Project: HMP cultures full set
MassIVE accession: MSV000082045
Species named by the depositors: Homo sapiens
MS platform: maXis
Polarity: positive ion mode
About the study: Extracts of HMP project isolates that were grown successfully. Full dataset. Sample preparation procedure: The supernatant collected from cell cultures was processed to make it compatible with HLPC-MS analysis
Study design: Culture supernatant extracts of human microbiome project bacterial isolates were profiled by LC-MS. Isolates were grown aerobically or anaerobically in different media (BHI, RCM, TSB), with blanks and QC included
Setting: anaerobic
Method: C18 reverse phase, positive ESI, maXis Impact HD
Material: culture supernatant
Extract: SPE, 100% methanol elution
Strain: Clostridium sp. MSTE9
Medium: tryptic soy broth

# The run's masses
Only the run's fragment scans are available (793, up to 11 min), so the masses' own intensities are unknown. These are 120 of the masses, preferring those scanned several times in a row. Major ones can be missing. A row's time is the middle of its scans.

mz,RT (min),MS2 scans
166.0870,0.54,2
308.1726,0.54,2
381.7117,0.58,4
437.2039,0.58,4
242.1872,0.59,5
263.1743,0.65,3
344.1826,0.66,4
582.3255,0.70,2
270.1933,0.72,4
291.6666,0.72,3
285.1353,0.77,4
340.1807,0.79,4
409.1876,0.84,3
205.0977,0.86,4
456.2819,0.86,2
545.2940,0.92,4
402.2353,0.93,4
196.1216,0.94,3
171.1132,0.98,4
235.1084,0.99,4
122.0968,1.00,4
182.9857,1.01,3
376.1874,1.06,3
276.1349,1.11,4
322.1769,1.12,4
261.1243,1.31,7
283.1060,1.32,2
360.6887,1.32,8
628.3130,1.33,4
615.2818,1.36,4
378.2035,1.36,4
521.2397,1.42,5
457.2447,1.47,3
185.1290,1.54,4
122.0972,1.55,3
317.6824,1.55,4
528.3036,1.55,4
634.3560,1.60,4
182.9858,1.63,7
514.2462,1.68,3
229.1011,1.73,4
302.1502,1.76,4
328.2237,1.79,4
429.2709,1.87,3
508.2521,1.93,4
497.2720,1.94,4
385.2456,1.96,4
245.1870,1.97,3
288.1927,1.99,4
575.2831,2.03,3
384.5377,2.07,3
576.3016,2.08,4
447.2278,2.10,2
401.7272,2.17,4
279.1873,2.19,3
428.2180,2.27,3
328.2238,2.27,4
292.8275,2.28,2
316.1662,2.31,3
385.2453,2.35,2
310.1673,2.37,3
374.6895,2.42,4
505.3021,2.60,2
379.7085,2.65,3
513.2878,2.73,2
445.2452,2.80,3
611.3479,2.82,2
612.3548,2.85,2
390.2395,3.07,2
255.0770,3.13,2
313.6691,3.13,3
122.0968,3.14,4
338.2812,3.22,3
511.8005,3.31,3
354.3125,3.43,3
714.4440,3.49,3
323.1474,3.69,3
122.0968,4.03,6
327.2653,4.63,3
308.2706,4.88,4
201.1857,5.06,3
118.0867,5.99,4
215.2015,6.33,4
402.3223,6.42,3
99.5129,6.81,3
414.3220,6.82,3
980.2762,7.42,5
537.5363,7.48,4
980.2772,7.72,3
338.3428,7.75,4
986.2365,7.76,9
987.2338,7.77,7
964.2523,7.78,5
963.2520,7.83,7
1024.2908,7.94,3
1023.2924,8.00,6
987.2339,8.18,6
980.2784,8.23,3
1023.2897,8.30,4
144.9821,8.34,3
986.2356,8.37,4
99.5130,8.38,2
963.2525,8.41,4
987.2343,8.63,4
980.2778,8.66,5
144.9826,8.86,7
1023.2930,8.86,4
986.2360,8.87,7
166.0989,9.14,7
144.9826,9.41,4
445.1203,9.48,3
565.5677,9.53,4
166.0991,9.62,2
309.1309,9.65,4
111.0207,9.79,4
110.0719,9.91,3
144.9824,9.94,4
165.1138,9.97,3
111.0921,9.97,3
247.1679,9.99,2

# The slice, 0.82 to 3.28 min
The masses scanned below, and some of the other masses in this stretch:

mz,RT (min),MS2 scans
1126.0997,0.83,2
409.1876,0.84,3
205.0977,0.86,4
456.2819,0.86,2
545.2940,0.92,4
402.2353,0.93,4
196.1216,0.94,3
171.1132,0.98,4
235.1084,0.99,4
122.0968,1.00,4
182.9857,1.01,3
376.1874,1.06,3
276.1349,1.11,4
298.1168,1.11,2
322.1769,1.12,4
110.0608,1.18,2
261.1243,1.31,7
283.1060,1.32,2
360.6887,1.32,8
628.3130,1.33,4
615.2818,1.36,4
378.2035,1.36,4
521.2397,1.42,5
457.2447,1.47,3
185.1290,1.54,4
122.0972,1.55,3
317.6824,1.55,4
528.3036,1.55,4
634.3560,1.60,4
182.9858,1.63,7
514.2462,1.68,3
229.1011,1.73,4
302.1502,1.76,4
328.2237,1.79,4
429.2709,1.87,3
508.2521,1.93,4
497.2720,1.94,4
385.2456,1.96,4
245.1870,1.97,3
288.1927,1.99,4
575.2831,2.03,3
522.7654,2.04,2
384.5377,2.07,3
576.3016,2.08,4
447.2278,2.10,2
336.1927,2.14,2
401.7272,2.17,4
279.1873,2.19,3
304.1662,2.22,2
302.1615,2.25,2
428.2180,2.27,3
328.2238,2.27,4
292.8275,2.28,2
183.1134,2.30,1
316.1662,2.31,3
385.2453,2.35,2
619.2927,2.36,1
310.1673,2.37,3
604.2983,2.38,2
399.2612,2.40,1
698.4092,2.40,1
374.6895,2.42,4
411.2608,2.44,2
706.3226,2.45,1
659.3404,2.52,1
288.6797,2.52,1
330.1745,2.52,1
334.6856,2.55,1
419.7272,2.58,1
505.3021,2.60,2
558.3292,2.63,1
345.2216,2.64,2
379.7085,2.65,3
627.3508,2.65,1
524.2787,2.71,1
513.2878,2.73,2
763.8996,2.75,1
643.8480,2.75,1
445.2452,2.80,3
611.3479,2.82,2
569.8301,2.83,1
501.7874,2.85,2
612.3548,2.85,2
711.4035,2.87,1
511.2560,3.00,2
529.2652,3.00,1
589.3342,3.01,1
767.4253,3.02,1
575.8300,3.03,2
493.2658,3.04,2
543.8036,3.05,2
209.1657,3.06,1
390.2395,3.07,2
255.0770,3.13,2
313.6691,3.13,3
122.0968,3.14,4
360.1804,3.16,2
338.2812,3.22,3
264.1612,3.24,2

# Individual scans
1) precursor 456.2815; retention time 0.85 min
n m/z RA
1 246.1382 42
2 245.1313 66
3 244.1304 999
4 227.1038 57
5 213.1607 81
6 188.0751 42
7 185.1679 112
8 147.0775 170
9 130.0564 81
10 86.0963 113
C21H38N5O6+; most likely C21H37N5O6 as [M+H]+. No structure assigned.
Peak formulas, by exact mass: 213.1607: C11H21N2O2+ | 147.0775: C8H9N3+• | 86.0963: C5H12N+

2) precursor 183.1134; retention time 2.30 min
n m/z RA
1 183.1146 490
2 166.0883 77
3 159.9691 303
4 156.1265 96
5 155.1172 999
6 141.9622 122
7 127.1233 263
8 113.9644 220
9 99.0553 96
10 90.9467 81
Ion formula C9H15N2O2+; adduct and structure open. Possibly formed in the source.
Peak formulas, by exact mass: 155.1172: C8H15N2O+ (CO lost) | 127.1233: C7H15N2+ (C2O2 lost) | 99.0553: C4H7N2O+ (C5H8O lost)

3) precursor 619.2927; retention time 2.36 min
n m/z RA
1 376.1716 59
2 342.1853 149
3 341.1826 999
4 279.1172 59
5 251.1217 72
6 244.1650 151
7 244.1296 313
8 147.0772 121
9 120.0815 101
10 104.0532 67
C29H43N6O7S+; most likely C29H42N6O7S as [M+H]+. No structure assigned. Class: Polypeptides.
Peak formulas, by exact mass: 244.1650: C11H22N3O3+ | 244.1296: C10H18N3O4+ | 147.0772: C5H11N2O3+ | 120.0815: C8H10N+ | 104.0532: C4H10NS+
Structure candidates for C29H42N6O7S [M+H]+, most likely first: 0.22 CSCCC(N)C(=O)NC(Cc1ccccc1)C(=O)N1CCCC1C(=O)N1CCCC1C(=O)NC(CCC(N)=O)C(=O)O (in silico) | 0.78 other

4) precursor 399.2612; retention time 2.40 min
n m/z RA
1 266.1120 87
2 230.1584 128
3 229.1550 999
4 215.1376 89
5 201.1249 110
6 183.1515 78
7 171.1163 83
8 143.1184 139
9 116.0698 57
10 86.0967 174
C19H35N4O5+; most likely C19H34N4O5 as [M+H]+. No structure assigned. Class: Polypeptides.
Peak formulas, by exact mass: 229.1550: C11H21N2O3+ | 215.1376: C10H19N2O3+ | 201.1249: C12H15N3+• | 171.1163: C13H15+ | 143.1184: C7H15N2O+ | 116.0698: C5H10NO2+ | 86.0967: C5H12N+
Structure candidates for C19H34N4O5 [M+H]+, most likely first: 0.10 CCC(C)C(NC(=O)C1CCCN1C(=O)C(NC(=O)C(C)N)C(C)C)C(=O)O | 0.90 other

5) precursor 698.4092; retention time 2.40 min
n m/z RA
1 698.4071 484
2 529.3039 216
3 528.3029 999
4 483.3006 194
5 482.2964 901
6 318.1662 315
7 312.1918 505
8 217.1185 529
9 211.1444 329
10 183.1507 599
C32H56N7O10+; most likely C32H55N7O10 as [M+H]+. No structure assigned. Class: Polypeptides.
Peak formulas, by exact mass: 698.4071: C32H56N7O10+ precursor | 211.1444: C11H19N2O2+

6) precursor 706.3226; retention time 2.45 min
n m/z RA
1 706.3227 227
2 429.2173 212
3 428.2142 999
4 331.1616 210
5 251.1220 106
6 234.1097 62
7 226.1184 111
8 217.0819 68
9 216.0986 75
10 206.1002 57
C32H48N7O9S+; most likely C32H47N7O9S as [M+H]+. No structure assigned. Class: Polypeptides.
Peak formulas, by exact mass: 706.3227: C32H48N7O9S+ precursor | 234.1097: C9H12N7O+ | 226.1184: C10H16N3O3+
Structure candidates for C32H47N7O9S [M+H]+, most likely first: 0.19 CSCCC(N)C(=O)NC(Cc1ccccc1)C(=O)N1CCCC1C(=O)N1CCCC1C(=O)NC(CCC(N)=O)C(=O)NC(CO)C(=O)O (in silico) | 0.81 other

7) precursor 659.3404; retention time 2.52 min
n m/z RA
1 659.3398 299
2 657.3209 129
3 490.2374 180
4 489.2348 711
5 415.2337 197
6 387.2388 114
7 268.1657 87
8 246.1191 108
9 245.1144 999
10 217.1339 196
Likely CC(NC(=O)C(N)C(C)C)C(=O)N1CCCC1C(=O)NC(Cc1ccccc1)C(=O)N1CCCC1C(=O)NC(CCC(=O)O)C(=O)O or a close isomer (C32H46N6O9, [M+H]+).
Peak formulas, by exact mass: 659.3398: C32H47N6O9+ precursor | 268.1657: C13H22N3O3+ | 245.1144: C11H13N6O+ | 217.1339: C13H17N2O+

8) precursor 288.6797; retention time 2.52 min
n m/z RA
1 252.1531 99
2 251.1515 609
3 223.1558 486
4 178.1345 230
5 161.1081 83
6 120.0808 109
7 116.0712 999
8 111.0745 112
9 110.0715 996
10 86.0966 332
Small ions: 86.0966 C5H12N+. Commonly read as 86.0966 (leucine or isoleucine immonium), though other structures fit.

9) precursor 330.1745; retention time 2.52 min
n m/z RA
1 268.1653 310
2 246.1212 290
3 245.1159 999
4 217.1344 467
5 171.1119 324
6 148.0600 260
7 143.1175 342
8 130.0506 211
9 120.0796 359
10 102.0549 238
Small ions: 102.0549 C4H8NO2+.

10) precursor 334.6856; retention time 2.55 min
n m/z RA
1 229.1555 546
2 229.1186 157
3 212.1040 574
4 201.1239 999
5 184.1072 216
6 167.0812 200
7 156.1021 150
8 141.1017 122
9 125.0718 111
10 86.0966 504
Small ions: 125.0718 C6H9N2O+, 86.0966 C5H12N+. Commonly read as 86.0966 (leucine or isoleucine immonium), though other structures fit.

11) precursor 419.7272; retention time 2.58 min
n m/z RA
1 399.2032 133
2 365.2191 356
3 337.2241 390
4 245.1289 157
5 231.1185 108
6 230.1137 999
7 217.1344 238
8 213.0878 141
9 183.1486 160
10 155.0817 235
Not annotated.

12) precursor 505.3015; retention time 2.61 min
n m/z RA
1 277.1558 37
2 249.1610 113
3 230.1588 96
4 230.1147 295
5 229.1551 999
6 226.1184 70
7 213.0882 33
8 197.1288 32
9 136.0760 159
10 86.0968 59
C26H41N4O6+; most likely C26H40N4O6 as [M+H]+. No structure assigned.
Peak formulas, by exact mass: 229.1551: C11H21N2O3+ | 226.1184: C10H16N3O3+ | 136.0760: C8H10NO+ | 86.0968: C5H12N+

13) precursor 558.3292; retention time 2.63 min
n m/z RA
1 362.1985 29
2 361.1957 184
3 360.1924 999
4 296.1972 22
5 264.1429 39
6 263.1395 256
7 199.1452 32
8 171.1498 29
Likely CC(C)C(N)C(=O)NC(C(=O)N1CCCC1C(=O)N1CCCC1C(=O)NC(Cc1ccccc1)C(=O)O)C(C)C or a close isomer (C29H43N5O6, [M+H]+). Class: Polypeptides.
Peak formulas, by exact mass: 360.1924: C19H26N3O4+ | 263.1395: C14H19N2O3+

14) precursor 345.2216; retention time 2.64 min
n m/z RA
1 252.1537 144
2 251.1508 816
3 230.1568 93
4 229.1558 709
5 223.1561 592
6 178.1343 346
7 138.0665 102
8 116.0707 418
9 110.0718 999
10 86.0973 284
Probably not a sample metabolite as such: magnesium adduct ion, MgC13H34N2O5Na+.

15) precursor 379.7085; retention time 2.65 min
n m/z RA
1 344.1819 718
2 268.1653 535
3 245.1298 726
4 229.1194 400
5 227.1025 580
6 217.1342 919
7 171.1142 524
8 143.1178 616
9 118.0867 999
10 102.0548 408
Small ions: 118.0867 C5H12NO2+, 102.0548 C4H8NO2+.

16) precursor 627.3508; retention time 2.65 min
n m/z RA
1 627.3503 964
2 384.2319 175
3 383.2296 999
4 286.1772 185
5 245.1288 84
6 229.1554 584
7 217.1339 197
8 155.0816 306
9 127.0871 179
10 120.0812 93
Likely Isoleucine, L-prolyl-phenylalanyl-prolylglycyl-prolyl-, CCC(C)C(NC(=O)C1CCCN1C(=O)CNC(=O)C1CCCN1C(=O)C(Cc1ccccc1)NC(=O)C1CCCN1)C(=O)O or a close isomer (C32H46N6O7, [M+H]+). Class: Polypeptides.
Peak formulas, by exact mass: 627.3503: C32H47N6O7+ precursor | 245.1288: C14H17N2O2+ | 229.1554: C11H21N2O3+ | 217.1339: C13H17N2O+ | 155.0816: C7H11N2O2+ | 127.0871: C6H11N2O+ | 120.0812: C8H10N+

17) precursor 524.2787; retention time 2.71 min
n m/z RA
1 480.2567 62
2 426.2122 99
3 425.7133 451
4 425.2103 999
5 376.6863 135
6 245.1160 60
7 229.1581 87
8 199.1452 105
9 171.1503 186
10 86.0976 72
Unassigned.

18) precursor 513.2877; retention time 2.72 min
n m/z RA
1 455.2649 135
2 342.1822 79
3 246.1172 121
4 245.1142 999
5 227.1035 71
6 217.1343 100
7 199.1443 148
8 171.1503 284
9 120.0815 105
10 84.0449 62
Small ions: 120.0815 C8H10N+, 84.0449 C4H6NO+.

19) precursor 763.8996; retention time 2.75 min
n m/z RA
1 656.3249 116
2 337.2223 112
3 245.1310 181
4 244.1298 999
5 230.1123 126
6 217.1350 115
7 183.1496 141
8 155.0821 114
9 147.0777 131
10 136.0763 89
Small ions: 136.0763 C8H10NO+.

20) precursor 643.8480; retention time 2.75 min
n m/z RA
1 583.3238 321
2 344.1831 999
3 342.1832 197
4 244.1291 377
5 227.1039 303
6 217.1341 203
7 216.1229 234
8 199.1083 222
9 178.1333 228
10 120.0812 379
Small ions: 120.0812 C8H10N+. Commonly read as 120.0812 (phenylalanine immonium), though other structures fit.

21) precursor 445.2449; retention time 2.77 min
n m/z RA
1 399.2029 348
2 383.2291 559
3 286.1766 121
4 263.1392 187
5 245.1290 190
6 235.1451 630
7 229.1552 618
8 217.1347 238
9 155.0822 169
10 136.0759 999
Losses from the precursor: C2H6O to 399.2029. Small ions: 136.0759 C8H10NO+. Commonly read as 136.0759 (tyrosine immonium), though other structures fit.

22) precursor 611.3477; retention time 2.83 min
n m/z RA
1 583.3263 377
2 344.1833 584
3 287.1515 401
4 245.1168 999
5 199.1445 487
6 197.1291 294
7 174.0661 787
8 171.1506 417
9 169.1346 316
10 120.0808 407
Small ions: 120.0808 C8H10N+. Commonly read as 120.0808 (phenylalanine immonium), though other structures fit.

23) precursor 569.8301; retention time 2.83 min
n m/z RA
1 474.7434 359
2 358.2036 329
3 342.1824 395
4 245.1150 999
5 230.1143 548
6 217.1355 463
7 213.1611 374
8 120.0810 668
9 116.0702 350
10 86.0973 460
Small ions: 120.0810 C8H10N+, 116.0702 C5H10NO2+, 86.0973 C5H12N+. Commonly read as 120.0810 (phenylalanine immonium), 86.0973 (leucine or isoleucine immonium), though other structures fit.

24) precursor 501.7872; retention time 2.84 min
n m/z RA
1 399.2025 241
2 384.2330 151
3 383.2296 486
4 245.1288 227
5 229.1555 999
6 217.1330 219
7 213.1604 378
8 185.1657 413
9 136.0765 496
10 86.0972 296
Small ions: 136.0765 C8H10NO+, 86.0972 C5H12N+. Commonly read as 136.0765 (tyrosine immonium), 86.0972 (leucine or isoleucine immonium), though other structures fit.

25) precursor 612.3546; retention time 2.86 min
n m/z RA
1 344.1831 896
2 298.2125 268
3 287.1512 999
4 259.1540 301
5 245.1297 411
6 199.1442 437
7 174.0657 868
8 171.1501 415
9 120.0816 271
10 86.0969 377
Small ions: 120.0816 C8H10N+, 86.0969 C5H12N+. Commonly read as 120.0816 (phenylalanine immonium), 86.0969 (leucine or isoleucine immonium), though other structures fit.

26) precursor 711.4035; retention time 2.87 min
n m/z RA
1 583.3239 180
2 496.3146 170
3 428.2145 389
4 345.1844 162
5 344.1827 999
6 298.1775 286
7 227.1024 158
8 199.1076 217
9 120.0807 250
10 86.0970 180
Small ions: 120.0807 C8H10N+, 86.0970 C5H12N+. Commonly read as 120.0807 (phenylalanine immonium), 86.0970 (leucine or isoleucine immonium), though other structures fit.

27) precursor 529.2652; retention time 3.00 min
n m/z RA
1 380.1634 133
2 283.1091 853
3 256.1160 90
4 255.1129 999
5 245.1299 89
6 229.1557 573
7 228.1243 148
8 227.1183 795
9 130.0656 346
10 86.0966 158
Tentative composition C27H37N4O7+. Another ion of the same compound would help confirm this.
Peak formulas, by exact mass: 380.1634: C26H22NO2+ | 255.1129: C15H15N2O2+ | 245.1299: C19H17+ | 229.1557: C11H21N2O3+ | 227.1183: C14H15N2O+ | 130.0656: C9H8N+ | 86.0966: C5H12N+

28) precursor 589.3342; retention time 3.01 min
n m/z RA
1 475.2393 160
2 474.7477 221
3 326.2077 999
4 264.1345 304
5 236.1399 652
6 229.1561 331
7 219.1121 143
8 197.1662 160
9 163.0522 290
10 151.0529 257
C29H45N6O7+; most likely C29H44N6O7 as [M+H]+. No structure assigned. This scan alone may not settle the call.
Peak formulas, by exact mass: 475.2393: C25H35N2O7+ | 326.2077: C16H28N3O4+ | 264.1345: C13H18N3O3+ | 229.1561: C14H19N3+• | 219.1121: C12H15N2O2+ | 151.0529: C12H7+

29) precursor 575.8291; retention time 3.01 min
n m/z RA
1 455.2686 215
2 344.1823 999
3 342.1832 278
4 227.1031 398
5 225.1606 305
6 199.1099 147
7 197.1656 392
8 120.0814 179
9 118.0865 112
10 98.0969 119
Small ions: 120.0814 C8H10N+, 118.0865 C5H12NO2+, 98.0969 C6H12N+. Commonly read as 120.0814 (phenylalanine immonium), though other structures fit.

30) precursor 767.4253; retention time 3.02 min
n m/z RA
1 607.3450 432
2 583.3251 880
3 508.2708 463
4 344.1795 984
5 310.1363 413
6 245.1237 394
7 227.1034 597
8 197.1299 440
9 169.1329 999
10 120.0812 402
Small ions: 120.0812 C8H10N+. Commonly read as 120.0812 (phenylalanine immonium), though other structures fit.

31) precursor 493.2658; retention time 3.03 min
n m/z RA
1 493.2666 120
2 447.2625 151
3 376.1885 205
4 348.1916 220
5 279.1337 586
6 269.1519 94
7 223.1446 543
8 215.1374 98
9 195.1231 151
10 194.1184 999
C24H37N4O7+; most likely C24H36N4O7 as [M+H]+. No structure assigned.
Peak formulas, by exact mass: 493.2666: C24H37N4O7+ precursor | 348.1916: C18H26N3O4+ | 279.1337: C14H19N2O4+ | 269.1519: C18H21O2+ | 223.1446: C12H19N2O2+ | 215.1374: C10H19N2O3+ | 194.1184: C11H16NO2+

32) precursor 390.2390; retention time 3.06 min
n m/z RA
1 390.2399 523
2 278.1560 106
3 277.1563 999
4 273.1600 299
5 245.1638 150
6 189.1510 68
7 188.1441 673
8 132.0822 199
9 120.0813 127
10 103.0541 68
Tentative composition C21H32N3O4+.
Peak formulas, by exact mass: 390.2399: C21H32N3O4+ precursor | 273.1600: C16H21N2O2+ | 245.1638: C15H21N2O+ | 188.1441: C13H18N+ | 120.0813: C8H10N+ | 103.0541: C8H7+

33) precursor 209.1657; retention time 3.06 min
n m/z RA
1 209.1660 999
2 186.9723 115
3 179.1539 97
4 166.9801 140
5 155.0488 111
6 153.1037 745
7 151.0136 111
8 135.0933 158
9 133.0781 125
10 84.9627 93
Ion formula C12H21N2O+; adduct and structure open. This scan alone may not settle the call.

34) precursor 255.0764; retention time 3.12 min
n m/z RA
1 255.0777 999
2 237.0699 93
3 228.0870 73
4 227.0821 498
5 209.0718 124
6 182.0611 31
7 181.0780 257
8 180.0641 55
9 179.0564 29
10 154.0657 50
C14H11N2O3+; most likely C14H10N2O3 as [M+H]+. No structure assigned. This scan alone may not settle the call.
Peak formulas, by exact mass: 255.0777: C14H11N2O3+ precursor | 227.0821: C13H11N2O2+ (CO lost) | 209.0718: C13H9N2O+ (CH2O2 lost) | 154.0657: C11H8N+

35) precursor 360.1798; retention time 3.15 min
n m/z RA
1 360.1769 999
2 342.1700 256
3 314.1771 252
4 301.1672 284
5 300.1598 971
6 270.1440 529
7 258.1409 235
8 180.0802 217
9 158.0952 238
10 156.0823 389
Tentative composition C20H26NO5+.
Peak formulas, by exact mass: 360.1769: C20H26NO5+ precursor | 342.1700: C20H24NO4+ (H2O lost) | 301.1672: C18H23NO3+• | 300.1598: C18H22NO3+ (C2H4O2 lost) | 270.1440: C14H22O5+• | 180.0802: C13H10N+ | 158.0952: C11H12N+

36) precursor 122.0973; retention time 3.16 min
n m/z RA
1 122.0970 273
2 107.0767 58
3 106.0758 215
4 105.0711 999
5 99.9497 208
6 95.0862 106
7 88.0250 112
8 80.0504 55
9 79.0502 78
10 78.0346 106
Tentative composition C8H12N+. This scan alone may not settle the call.

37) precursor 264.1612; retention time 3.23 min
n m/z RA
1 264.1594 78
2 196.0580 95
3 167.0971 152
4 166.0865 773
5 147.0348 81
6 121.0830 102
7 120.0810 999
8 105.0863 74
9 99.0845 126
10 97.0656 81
C15H22NO3+; most likely C15H21NO3 as [M+H]+. No structure assigned. Class: Carboxylic acids and derivatives. This scan alone may not settle the call.
Peak formulas, by exact mass: 264.1594: C15H22NO3+ precursor | 166.0865: C9H12NO2+ (C6H10O lost) | 120.0810: C8H10N+ | 97.0656: C6H9O+
Structure candidates for C15H21NO3 [M+H]+, most likely first: 0.17 Phe-C6:0, CCCCCC(=O)NC(Cc1ccccc1)C(=O)O | 0.09 2-(4-methylpentanoylamino)-3-phenylpropanoic acid, CC(C)CCC(=O)NC(Cc1ccccc1)C(=O)O | 0.74 other

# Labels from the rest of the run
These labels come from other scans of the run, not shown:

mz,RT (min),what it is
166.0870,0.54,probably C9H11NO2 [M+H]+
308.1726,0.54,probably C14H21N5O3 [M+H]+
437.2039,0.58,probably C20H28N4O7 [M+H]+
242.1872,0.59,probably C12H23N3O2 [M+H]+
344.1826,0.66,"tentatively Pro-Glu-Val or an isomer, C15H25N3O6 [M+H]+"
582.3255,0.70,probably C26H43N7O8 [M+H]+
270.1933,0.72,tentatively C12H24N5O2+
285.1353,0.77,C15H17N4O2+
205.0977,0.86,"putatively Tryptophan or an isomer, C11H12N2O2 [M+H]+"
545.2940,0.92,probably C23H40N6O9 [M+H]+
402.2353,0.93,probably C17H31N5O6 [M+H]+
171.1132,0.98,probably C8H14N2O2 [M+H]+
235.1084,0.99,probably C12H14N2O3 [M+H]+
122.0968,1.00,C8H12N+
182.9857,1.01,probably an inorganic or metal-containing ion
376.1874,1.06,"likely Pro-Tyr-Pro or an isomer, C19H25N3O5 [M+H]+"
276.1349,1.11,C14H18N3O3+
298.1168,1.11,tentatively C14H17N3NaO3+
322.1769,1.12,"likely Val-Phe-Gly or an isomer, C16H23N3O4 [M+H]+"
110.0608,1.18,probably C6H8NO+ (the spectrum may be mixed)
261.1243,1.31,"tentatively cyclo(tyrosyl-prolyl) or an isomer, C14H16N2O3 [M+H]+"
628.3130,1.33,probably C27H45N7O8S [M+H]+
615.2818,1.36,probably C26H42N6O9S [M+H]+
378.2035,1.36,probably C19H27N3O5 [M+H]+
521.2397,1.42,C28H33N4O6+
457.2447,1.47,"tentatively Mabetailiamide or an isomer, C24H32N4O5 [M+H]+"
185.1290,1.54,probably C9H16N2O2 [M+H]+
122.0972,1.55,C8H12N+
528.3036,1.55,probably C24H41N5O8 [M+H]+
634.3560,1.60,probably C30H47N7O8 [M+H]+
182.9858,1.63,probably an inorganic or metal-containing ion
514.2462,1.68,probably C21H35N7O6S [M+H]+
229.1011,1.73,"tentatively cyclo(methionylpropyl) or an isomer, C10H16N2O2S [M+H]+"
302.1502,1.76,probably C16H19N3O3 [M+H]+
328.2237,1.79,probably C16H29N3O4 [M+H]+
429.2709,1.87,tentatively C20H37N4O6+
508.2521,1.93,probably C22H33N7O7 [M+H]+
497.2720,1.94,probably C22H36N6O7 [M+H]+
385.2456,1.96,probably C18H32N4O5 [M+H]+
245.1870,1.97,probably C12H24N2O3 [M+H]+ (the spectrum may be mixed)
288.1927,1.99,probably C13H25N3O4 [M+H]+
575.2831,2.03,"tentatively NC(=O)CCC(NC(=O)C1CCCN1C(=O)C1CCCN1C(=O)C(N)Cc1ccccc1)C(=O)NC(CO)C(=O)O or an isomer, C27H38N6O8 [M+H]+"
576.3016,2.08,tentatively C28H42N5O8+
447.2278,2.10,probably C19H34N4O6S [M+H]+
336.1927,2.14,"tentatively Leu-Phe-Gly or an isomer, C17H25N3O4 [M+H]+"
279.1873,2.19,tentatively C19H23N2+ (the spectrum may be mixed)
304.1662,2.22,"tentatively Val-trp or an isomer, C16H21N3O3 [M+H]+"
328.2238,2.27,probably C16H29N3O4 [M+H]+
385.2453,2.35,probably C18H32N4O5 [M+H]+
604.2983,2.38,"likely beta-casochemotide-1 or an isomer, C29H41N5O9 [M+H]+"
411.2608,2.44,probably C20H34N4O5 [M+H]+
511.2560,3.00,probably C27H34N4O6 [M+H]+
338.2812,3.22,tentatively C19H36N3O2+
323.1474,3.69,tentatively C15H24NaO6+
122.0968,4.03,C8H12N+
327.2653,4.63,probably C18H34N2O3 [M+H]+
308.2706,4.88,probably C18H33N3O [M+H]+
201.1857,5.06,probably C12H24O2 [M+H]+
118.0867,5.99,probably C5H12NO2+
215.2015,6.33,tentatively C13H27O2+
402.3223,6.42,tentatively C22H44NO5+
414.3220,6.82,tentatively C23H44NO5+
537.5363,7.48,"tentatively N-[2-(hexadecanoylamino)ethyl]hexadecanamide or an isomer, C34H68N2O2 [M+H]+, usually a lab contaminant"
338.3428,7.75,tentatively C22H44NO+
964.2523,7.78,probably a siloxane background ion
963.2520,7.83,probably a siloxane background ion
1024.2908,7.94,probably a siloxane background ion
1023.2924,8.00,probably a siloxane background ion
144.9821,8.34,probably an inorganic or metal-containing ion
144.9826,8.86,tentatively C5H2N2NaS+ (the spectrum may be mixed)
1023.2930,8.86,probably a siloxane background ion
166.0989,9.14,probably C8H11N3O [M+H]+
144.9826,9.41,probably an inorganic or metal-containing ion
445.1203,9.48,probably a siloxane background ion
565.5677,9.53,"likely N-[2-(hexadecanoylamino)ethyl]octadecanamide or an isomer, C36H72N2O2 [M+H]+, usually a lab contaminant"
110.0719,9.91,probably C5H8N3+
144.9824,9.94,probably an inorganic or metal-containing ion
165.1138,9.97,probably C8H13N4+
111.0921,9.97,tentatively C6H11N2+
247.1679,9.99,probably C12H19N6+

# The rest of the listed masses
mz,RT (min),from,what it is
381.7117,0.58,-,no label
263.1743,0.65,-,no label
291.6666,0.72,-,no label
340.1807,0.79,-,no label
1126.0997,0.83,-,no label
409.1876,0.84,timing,probably [2M+H]+ of the molecule that gives 205.0977 (putatively Tryptophan or an isomer)
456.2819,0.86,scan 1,probably C21H37N5O6 [M+H]+
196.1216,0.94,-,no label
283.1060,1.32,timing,probably [M+Na]+ of the molecule that gives 261.1243 (tentatively cyclo(tyrosyl-prolyl) or an isomer)
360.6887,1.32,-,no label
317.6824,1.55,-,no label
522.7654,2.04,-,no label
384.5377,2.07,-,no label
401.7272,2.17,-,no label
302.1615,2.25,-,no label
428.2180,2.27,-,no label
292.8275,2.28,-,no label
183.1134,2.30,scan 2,C9H15N2O2+
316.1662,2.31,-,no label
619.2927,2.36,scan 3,probably C29H42N6O7S [M+H]+
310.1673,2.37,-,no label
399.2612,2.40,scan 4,probably C19H34N4O5 [M+H]+
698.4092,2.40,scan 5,probably C32H55N7O10 [M+H]+
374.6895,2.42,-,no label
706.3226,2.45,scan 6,probably C32H47N7O9S [M+H]+
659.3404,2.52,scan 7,"likely CC(NC(=O)C(N)C(C)C)C(=O)N1CCCC1C(=O)NC(Cc1ccccc1)C(=O)N1CCCC1C(=O)NC(CCC(=O)O)C(=O)O or an isomer, C32H46N6O9 [M+H]+"
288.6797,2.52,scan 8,no label
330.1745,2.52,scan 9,no label
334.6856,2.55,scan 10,no label
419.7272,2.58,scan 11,no label
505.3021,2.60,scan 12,probably C26H40N4O6 [M+H]+
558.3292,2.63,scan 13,"likely CC(C)C(N)C(=O)NC(C(=O)N1CCCC1C(=O)N1CCCC1C(=O)NC(Cc1ccccc1)C(=O)O)C(C)C or an isomer, C29H43N5O6 [M+H]+"
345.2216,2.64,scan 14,probably a magnesium adduct ion
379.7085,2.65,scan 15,no label
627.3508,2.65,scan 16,"likely Isoleucine, L-prolyl-phenylalanyl-prolylglycyl-prolyl- or an isomer, C32H46N6O7 [M+H]+"
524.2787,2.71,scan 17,no label
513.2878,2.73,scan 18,no label
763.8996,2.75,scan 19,no label
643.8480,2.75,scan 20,no label
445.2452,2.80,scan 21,no label
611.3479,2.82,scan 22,no label
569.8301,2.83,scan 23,no label
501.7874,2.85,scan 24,no label
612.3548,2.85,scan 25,no label
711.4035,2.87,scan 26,no label
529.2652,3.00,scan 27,tentatively C27H37N4O7+
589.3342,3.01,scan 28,probably C29H44N6O7 [M+H]+
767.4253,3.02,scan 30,no label
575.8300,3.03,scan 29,no label
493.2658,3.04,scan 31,probably C24H36N4O7 [M+H]+
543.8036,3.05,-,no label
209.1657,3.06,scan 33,probably C12H21N2O+
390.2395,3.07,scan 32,tentatively C21H32N3O4+
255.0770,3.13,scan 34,probably C14H10N2O3 [M+H]+
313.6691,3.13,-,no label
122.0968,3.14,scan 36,tentatively C8H12N+
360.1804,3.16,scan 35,tentatively C20H26NO5+
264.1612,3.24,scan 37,probably C15H21NO3 [M+H]+
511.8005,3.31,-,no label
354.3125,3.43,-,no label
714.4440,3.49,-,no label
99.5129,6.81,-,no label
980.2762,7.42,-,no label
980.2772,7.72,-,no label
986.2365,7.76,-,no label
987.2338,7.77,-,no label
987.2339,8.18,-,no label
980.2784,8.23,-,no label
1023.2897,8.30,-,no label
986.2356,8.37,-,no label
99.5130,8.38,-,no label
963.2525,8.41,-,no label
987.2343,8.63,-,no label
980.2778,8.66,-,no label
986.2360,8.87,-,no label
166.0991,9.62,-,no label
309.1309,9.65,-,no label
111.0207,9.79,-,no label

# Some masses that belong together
- At 0.86 min, 2 masses probably come from one molecule, putatively Tryptophan or an isomer (C11H12N2O2): 205.0977 [M+H]+ and 409.1876 [2M+H]+.
- At 1.31 min, 2 masses probably come from one molecule, tentatively cyclo(tyrosyl-prolyl) or an isomer (C14H16N2O3): 261.1243 [M+H]+ and 283.1060 [M+Na]+.